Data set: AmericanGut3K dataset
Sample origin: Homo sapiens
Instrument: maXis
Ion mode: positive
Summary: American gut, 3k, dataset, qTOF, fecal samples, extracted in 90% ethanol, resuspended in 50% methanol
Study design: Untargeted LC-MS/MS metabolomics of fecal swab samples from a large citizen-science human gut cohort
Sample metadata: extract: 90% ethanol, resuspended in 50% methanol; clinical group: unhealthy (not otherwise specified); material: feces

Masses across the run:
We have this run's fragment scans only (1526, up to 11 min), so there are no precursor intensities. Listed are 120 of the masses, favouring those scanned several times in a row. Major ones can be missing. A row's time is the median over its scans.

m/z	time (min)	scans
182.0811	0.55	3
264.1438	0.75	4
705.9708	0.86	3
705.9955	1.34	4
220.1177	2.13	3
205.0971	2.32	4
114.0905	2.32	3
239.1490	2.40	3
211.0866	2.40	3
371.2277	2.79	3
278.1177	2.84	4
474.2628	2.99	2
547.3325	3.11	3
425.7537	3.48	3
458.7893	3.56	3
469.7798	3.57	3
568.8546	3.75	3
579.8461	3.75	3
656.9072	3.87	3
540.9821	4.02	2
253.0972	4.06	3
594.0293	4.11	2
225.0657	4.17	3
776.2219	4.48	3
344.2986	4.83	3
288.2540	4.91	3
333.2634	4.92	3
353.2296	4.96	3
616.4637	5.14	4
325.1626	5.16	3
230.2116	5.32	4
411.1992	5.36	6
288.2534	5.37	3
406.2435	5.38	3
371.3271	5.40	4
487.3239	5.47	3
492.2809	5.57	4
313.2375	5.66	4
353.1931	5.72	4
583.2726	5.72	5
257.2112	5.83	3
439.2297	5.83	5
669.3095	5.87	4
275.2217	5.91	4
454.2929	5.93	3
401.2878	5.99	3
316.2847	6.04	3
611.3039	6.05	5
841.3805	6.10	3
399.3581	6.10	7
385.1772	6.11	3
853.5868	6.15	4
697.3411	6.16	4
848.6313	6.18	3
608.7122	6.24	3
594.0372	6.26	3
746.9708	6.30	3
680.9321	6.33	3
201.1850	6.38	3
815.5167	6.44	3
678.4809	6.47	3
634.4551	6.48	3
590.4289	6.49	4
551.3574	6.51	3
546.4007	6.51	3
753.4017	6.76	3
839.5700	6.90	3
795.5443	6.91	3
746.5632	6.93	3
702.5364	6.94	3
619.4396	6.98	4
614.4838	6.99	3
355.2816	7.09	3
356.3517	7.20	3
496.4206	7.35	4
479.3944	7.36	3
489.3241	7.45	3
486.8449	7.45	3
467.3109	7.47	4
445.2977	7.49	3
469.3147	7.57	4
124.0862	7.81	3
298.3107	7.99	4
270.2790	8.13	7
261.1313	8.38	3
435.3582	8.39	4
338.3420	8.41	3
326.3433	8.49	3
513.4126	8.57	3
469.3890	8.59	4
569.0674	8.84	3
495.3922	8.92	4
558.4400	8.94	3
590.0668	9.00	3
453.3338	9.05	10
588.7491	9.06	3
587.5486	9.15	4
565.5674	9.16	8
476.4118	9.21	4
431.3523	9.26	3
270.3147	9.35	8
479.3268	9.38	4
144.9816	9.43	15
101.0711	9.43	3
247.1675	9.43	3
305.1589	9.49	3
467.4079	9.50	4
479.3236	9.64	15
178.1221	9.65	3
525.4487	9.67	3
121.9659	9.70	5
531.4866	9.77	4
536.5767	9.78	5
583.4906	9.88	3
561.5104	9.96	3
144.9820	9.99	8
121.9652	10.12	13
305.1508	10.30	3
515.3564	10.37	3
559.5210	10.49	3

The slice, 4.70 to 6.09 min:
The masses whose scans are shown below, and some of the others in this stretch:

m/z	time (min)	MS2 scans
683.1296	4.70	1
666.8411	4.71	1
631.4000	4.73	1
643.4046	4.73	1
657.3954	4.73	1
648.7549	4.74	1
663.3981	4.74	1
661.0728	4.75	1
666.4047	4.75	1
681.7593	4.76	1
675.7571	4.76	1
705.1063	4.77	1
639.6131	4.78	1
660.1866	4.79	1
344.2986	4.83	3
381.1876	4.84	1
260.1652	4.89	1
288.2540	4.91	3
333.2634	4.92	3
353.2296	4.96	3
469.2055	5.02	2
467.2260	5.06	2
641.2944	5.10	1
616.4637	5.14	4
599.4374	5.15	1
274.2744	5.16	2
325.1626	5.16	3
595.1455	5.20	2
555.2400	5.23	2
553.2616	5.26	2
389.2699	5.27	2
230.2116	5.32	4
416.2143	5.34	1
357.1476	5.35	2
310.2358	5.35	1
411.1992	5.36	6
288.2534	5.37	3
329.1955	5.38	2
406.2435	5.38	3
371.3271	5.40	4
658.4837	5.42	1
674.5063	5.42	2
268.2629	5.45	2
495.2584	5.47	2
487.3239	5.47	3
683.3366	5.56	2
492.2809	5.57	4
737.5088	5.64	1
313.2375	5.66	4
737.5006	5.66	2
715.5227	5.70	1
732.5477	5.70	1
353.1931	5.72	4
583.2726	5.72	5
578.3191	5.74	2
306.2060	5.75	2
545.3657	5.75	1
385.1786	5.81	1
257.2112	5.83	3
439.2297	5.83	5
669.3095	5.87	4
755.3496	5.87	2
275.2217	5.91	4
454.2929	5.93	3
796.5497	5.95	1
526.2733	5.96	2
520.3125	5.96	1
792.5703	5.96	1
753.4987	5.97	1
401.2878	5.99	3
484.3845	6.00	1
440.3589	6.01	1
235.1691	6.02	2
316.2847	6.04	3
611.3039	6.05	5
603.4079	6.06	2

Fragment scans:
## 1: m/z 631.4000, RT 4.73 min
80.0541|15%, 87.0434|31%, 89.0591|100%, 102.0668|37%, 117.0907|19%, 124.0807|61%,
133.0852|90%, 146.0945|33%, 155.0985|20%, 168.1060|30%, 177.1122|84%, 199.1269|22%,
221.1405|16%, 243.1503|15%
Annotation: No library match. No formula scored well. Small ions: 89.0591 C4H9O2+, 87.0434 C4H7O2+. Commonly read as 89.0591 (polyethylene glycol unit), though other structures fit.

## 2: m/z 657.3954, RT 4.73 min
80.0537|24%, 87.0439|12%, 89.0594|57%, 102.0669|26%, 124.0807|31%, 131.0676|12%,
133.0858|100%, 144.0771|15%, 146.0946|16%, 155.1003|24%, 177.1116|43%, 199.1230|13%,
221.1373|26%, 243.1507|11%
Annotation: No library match. No formula scored well. Small ions: 89.0594 C4H9O2+, 87.0439 C4H7O2+. Commonly read as 89.0594 (polyethylene glycol unit), though other structures fit.

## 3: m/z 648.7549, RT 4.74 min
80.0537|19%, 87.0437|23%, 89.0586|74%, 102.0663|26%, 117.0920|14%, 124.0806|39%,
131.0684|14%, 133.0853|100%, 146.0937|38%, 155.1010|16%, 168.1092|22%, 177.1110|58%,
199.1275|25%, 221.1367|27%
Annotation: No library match. No formula scored well. Small ions: 89.0586 C4H9O2+, 87.0437 C4H7O2+. Commonly read as 89.0586 (polyethylene glycol unit), though other structures fit.

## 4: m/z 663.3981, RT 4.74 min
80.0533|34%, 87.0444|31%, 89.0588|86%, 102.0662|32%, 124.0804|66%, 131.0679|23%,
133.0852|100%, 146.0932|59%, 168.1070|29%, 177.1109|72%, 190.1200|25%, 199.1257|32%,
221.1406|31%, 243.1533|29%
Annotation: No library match. No formula scored well. Small ions: 89.0588 C4H9O2+, 87.0444 C4H7O2+. Commonly read as 89.0588 (polyethylene glycol unit), though other structures fit.

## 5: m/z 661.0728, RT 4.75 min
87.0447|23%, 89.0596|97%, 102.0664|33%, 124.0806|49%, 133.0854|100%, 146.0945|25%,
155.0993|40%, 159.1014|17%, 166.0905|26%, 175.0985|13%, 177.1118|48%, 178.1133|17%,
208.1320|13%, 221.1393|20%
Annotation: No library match. No formula scored well. Small ions: 89.0596 C4H9O2+, 87.0447 C4H7O2+. Commonly read as 89.0596 (polyethylene glycol unit), though other structures fit.

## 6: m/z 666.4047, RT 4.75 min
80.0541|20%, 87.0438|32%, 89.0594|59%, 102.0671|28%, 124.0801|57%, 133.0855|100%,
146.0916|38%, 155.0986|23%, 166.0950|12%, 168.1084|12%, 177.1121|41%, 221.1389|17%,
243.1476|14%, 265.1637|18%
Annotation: Best ion formula, uncertain: C32H60NO13+.
Peaks: 87.0438 = C4H7O2+; 89.0594 = C4H9O2+; 265.1637 = C12H25O6+

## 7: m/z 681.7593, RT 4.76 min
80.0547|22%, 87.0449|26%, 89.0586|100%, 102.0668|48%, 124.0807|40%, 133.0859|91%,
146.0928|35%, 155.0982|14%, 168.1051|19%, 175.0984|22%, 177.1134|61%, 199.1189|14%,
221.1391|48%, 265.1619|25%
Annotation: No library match. No formula scored well. Small ions: 89.0586 C4H9O2+, 87.0449 C4H7O2+. Commonly read as 89.0586 (polyethylene glycol unit), though other structures fit.

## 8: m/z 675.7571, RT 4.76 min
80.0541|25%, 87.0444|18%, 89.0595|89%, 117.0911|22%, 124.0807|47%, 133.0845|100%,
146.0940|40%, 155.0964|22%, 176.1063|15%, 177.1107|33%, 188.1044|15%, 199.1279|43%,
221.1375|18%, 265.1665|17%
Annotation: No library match. No formula scored well. Small ions: 117.0911 C6H13O2+, 89.0595 C4H9O2+, 87.0444 C4H7O2+. Commonly read as 89.0595 (polyethylene glycol unit), though other structures fit.

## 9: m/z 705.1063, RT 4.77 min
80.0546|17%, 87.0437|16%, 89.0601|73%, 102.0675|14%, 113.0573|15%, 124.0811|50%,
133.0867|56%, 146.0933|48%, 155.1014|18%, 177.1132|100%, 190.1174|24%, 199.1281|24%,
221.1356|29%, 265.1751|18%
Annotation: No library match. No formula scored well. Small ions: 89.0601 C4H9O2+, 87.0437 C4H7O2+. Commonly read as 89.0601 (polyethylene glycol unit), though other structures fit.

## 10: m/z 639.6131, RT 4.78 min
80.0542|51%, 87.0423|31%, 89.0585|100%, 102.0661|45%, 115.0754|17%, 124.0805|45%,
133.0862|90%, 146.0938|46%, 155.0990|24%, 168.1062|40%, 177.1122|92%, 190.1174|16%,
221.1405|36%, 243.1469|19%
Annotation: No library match. No formula scored well. Small ions: 115.0754 C6H11O2+, 89.0585 C4H9O2+. Commonly read as 89.0585 (polyethylene glycol unit), though other structures fit.

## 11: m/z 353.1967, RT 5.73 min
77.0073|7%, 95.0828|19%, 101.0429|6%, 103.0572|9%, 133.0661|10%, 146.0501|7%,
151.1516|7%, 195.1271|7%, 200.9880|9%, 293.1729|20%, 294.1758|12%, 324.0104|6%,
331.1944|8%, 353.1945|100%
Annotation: Best ion formula, uncertain: C19H29O6+. This scan alone may not settle the call.

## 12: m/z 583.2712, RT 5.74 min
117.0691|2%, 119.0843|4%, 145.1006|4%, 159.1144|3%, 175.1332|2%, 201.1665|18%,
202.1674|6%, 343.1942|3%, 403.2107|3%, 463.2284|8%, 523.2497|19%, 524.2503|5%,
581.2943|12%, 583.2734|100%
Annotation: C27H44NaO12+; most likely C27H44O12 as [M+Na]+. No structure assigned.
Peaks: 117.0691 = C9H9+; 119.0843 = C9H11+; 145.1006 = C11H13+; 175.1332 = C9H19O3+; 343.1942 = C14H31O9+; 403.2107 = C21H32NaO6+ (C6H12O6 lost); 463.2284 = C23H36NaO8+ (C4H8O4 lost); 523.2497 = C25H40NaO10+ (C2H4O2 lost); 583.2734 = C27H44NaO12+ precursor

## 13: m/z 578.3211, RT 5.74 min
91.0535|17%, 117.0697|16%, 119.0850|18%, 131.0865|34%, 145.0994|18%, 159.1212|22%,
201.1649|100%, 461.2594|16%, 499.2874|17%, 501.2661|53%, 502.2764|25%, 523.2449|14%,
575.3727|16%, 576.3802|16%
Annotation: Appears at about the same time as scan 12, and together they fit one molecule, C27H44O12, as [M+Na]+ there and [M+NH4]+ here. The ion is then C27H48NO12+.

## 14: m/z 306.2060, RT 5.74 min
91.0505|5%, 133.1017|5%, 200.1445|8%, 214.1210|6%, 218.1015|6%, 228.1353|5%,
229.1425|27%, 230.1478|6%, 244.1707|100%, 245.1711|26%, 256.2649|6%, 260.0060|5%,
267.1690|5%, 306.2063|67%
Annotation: Ion formula C18H28NO3+; adduct and structure open. This scan alone may not settle the call.

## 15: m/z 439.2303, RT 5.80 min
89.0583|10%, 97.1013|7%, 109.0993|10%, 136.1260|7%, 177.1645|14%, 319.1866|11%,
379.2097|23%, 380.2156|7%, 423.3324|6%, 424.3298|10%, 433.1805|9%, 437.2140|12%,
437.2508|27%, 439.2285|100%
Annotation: Best ion formula, uncertain: C21H36NaO8+.

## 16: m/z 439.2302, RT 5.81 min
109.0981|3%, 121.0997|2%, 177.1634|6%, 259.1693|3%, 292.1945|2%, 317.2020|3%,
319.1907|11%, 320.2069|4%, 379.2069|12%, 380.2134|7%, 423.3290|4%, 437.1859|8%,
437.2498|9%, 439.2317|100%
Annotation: Best ion formula, uncertain: C21H36NaO8+.

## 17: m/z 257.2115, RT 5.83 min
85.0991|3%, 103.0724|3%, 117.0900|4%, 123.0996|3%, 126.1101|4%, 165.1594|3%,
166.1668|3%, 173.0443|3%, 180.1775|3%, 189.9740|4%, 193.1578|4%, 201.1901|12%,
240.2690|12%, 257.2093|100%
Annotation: Best ion formula, uncertain: C15H29O3+. This scan alone may not settle the call.

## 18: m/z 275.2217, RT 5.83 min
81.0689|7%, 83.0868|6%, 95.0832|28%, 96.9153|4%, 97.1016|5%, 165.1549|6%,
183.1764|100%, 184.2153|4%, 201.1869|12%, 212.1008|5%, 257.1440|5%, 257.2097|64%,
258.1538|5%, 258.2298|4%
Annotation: Best ion formula, uncertain: C15H31O4+. Another ion of the same compound would help confirm this. Some main peaks are unassigned, so the spectrum may be mixed.

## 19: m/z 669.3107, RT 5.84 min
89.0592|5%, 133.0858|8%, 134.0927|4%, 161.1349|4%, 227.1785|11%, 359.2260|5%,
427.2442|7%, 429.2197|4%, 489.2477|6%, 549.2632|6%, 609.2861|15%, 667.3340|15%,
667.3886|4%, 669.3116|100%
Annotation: Best ion formula, uncertain: C31H50NaO14+. This scan alone may not settle the call.

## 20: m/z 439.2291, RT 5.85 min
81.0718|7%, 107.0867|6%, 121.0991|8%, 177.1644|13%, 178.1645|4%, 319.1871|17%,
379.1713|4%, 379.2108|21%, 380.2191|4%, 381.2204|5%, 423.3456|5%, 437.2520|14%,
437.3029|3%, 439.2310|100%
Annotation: Best ion formula, uncertain: C21H36NaO8+.
Peaks: 177.1644 = C13H21+; 319.1871 = C17H28NaO4+ (C4H8O4 lost); 379.1713 = C18H28NaO7+ (C3H8O lost); 380.2191 = C21H32O6+•; 439.2310 = C21H36NaO8+ precursor

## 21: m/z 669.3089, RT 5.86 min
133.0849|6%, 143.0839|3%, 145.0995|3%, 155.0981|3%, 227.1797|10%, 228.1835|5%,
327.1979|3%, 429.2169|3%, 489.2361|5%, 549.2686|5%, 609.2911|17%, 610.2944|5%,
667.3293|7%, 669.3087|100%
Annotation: Best ion formula, uncertain: C31H50NaO14+.
Peaks: 227.1797 = C17H23+; 609.2911 = C31H45O12+; 669.3087 = C31H50NaO14+ precursor

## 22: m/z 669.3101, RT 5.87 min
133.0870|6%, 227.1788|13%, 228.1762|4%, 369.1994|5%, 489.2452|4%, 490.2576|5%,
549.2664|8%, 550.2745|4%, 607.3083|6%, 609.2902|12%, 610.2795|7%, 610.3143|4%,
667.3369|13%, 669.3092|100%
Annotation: Best ion formula, uncertain: C31H50NaO14+.

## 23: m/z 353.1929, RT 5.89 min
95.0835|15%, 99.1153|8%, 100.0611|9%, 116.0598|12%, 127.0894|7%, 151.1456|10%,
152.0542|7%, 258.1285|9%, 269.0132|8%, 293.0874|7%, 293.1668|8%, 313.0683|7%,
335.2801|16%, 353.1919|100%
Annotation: Best ion formula, uncertain: C17H30NaO6+. This scan alone may not settle the call.

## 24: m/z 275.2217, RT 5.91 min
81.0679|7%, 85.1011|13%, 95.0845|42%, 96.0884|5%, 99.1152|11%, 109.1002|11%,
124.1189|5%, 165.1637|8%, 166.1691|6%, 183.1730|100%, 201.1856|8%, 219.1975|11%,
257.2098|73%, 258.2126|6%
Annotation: Likely the lipid MG 12:0 (C15H30O4, [M+H]+).
Peaks: 85.1011 = C6H13+ (C9H18O4 lost); 95.0845 = C7H11+; 109.1002 = C8H13+; 165.1637 = C12H21+; 183.1730 = C12H23O+ (C3H8O3 lost); 201.1856 = C12H25O2+ (C3H6O2 lost); 257.2098 = C15H29O3+ (H2O lost)

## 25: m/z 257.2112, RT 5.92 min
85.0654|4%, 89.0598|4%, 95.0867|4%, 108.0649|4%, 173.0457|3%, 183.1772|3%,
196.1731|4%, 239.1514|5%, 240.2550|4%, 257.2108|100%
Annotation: Ion formula C15H29O3+; adduct and structure open. This scan alone may not settle the call.

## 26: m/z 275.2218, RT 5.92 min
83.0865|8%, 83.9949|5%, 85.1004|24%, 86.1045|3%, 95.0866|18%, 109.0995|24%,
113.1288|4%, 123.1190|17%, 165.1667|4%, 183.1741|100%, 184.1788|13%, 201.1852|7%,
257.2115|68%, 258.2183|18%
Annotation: Best ion formula, uncertain: C15H31O4+. Another ion of the same compound would help confirm this.
Peaks: 85.1004 = C6H13+ (C9H18O4 lost); 183.1741 = C12H23O+ (C3H8O3 lost); 201.1852 = C12H25O2+ (C3H6O2 lost); 257.2115 = C15H29O3+ (H2O lost)

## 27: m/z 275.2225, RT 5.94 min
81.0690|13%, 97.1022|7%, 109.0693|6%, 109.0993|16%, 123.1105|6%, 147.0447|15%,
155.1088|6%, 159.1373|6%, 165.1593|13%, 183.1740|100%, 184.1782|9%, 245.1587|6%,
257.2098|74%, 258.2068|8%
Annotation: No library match. Candidate ion formulas, none certain: C15H31O4+, score 0.95. Top candidate: [M+H]+ of C15H30O4. If C15H31O4+: assigned ions: 257.2098 C15H29O3+, 183.1740 C12H23O+, 159.1373 C9H19O2+, 81.0690 C6H9+.

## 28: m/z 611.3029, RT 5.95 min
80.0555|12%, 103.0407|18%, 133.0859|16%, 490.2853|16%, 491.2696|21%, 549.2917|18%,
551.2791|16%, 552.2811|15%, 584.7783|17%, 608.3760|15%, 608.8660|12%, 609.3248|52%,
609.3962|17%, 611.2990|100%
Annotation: Best ion formula, uncertain: C29H48NaO12+. This scan alone may not settle the call. Some main peaks are unassigned, so the spectrum may be mixed.

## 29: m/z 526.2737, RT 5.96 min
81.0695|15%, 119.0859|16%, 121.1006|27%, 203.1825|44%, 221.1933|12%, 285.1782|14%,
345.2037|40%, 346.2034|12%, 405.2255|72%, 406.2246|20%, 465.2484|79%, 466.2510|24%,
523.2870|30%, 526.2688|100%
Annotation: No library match. No formula scored well. Small ions: 121.1006 C9H13+, 119.0859 C9H11+, 81.0695 C6H9+.

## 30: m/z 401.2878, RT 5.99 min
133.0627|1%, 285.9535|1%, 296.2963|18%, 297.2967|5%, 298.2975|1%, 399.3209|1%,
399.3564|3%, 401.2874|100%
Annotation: Ion formula C20H42NaO6+; adduct and structure open. Another ion of the same compound would help confirm this.

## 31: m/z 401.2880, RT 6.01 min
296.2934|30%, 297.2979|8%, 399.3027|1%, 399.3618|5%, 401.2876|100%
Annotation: Best ion formula, uncertain: C20H42NaO6+. Another ion of the same compound would help confirm this.

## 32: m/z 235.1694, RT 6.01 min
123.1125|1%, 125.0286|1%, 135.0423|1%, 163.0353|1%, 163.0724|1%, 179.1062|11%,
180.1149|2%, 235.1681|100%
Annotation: C15H23O2+; most likely C15H22O2 as [M+H]+. No structure assigned. This scan alone may not settle the call.
Peaks: 179.1062 = C11H15O2+ (C4H8 lost); 180.1149 = C11H16O2+•; 235.1681 = C15H23O2+ precursor
Structure candidates for C15H22O2 [M+H]+, most likely first: 1-[3-methyl-4-[(2-methylpropan-2-yl)oxy]phenyl]butan-1-one, CCCC(=O)c1ccc(OC(C)(C)C)c(C)c1 (12%); something else (88%)

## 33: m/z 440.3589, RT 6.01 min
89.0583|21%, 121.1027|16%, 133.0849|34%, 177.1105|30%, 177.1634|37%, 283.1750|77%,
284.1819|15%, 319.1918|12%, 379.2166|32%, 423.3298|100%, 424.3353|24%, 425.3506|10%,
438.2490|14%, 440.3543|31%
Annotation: C22H50NO7+; most likely C22H46O7 as [M+NH4]+. No structure assigned. This scan alone may not settle the call.
Peaks: 177.1634 = C13H21+; 283.1750 = C12H27O7+ (C10H23N lost); 423.3298 = C22H47O7+ (NH3 lost); 440.3543 = C22H50NO7+ precursor
Structure candidates for C22H46O7 [M+NH4]+, most likely first: CCCCCCCCCCOCCOCCOCCOCCOCCOCCO (34%); CCCCCCCCC(C)OCCOCCOCCOCCOCCOCCO (in silico) (4%); CCCCCC(CCC)COCCOCCOCCOCCOCCOCCO (4%); something else (58%)

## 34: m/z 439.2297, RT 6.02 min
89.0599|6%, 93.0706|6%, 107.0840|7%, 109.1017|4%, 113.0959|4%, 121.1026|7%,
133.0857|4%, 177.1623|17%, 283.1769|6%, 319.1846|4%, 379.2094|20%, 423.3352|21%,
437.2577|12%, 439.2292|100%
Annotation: Best ion formula, uncertain: C21H36NaO8+.

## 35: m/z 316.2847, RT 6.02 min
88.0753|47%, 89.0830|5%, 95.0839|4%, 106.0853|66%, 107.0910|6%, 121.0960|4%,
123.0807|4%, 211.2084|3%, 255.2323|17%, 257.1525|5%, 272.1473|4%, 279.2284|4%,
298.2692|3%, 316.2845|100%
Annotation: [M+H]+ of C18H37NO3; a weak lead is N,N-bis(2-hydroxyethyl)tetradecanamide, CCCCCCCCCCCCCC(=O)N(CCO)CCO or something close to it. Class: Fatty Acyls. This scan alone may not settle the call.
Peaks: 88.0753 = C4H10NO+; 106.0853 = C4H12NO2+; 123.0807 = C8H11O+; 255.2323 = C16H31O2+ (C2H7NO lost); 316.2845 = C18H38NO3+ precursor

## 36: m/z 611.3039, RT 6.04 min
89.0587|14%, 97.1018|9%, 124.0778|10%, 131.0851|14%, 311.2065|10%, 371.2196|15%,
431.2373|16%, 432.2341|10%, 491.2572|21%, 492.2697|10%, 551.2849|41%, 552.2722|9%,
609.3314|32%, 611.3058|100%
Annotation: Best ion formula, uncertain: C29H48NaO12+. This scan alone may not settle the call.
Peaks: 89.0587 = C4H9O2+; 97.1018 = C7H13+; 131.0851 = C10H11+; 311.2065 = C14H31O7+; 371.2196 = C21H32NaO4+; 431.2373 = C23H36NaO6+ (C6H12O6 lost); 611.3058 = C29H48NaO12+ precursor

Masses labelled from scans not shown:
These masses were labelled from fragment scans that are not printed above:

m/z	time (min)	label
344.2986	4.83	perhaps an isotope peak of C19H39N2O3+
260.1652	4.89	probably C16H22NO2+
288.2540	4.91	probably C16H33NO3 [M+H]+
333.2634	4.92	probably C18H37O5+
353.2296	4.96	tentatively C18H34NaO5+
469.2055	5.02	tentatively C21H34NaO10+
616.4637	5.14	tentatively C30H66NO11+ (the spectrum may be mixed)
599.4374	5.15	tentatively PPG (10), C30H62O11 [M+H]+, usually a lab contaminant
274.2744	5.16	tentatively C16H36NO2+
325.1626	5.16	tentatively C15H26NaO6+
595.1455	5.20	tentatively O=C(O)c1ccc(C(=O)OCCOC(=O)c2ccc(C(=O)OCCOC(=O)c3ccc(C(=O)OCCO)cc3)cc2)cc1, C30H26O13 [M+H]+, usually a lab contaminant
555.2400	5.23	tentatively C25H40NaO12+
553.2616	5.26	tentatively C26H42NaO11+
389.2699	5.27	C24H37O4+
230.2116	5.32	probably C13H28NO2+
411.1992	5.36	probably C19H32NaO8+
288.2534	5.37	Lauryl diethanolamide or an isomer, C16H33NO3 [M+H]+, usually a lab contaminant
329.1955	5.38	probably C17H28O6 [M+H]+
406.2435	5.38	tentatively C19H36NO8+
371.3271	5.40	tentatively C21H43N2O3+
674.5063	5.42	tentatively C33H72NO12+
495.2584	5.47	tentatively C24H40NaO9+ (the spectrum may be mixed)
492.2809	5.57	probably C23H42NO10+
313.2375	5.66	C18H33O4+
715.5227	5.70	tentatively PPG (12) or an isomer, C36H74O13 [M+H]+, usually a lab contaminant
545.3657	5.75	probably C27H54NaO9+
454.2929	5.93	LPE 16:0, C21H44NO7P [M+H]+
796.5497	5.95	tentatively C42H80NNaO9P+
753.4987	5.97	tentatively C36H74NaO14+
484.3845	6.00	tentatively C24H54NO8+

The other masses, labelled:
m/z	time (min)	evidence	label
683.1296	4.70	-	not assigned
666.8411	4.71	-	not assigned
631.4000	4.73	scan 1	not assigned
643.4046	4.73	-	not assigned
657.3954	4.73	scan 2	not assigned
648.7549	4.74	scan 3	not assigned
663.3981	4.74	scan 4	not assigned
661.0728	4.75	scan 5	not assigned
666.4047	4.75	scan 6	tentatively C32H60NO13+
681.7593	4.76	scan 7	not assigned
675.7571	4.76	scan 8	not assigned
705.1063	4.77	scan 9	not assigned
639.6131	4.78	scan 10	not assigned
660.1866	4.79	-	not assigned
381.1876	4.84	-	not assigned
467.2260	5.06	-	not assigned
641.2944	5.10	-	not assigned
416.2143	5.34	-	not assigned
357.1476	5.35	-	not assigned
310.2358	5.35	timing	probably [M+Na]+ of the molecule that gives 288.2534 (Lauryl diethanolamide or an isomer), usually a lab contaminant
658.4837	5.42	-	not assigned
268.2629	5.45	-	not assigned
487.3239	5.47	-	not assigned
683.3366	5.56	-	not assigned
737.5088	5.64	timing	probably [M+Na]+ of the molecule that gives 715.5227 (tentatively PPG (12) or an isomer), usually a lab contaminant
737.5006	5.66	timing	probably [M+Na]+ of the molecule that gives 715.5227 (tentatively PPG (12) or an isomer), usually a lab contaminant
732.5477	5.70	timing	probably [M+NH4]+ of the molecule that gives 715.5227 (tentatively PPG (12) or an isomer), usually a lab contaminant
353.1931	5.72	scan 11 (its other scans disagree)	tentatively C19H29O6+
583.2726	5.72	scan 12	probably C27H44O12 [M+Na]+
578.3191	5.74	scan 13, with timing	probably [M+NH4]+ of the molecule that gives 583.2726 (C27H44O12)
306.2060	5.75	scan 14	probably C18H28NO3+
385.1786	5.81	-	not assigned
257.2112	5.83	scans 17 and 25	tentatively C15H29O3+
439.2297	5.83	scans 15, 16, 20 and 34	tentatively C21H36NaO8+
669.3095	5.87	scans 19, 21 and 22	tentatively C31H50NaO14+
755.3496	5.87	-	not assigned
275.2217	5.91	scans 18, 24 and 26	likely MG 12:0, C15H30O4 [M+H]+
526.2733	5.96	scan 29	not assigned
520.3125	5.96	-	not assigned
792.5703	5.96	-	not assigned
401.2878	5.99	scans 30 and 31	probably C20H42NaO6+
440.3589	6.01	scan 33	probably C22H46O7 [M+NH4]+
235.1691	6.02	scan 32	probably C15H22O2 [M+H]+
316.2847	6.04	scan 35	tentatively N,N-bis(2-hydroxyethyl)tetradecanamide or an isomer, C18H37NO3 [M+H]+, usually a lab contaminant
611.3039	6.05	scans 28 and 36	tentatively C29H48NaO12+ (the spectrum may be mixed)
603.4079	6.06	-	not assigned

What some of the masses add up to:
- At 5.37 min, 2 masses probably come from one molecule, Lauryl diethanolamide or an isomer (C16H33NO3), usually a lab contaminant: 288.2534 [M+H]+ and 310.2358 [M+Na]+.
- At 5.70 min, 4 masses probably come from one molecule, tentatively PPG (12) or an isomer (C36H74O13), usually a lab contaminant: 715.5227 [M+H]+, 737.5006 [M+Na]+, 737.5088 [M+Na]+ and 732.5477 [M+NH4]+.
- At 5.72 min, 2 masses probably come from one molecule, C27H44O12: 583.2726 [M+Na]+ and 578.3191 [M+NH4]+.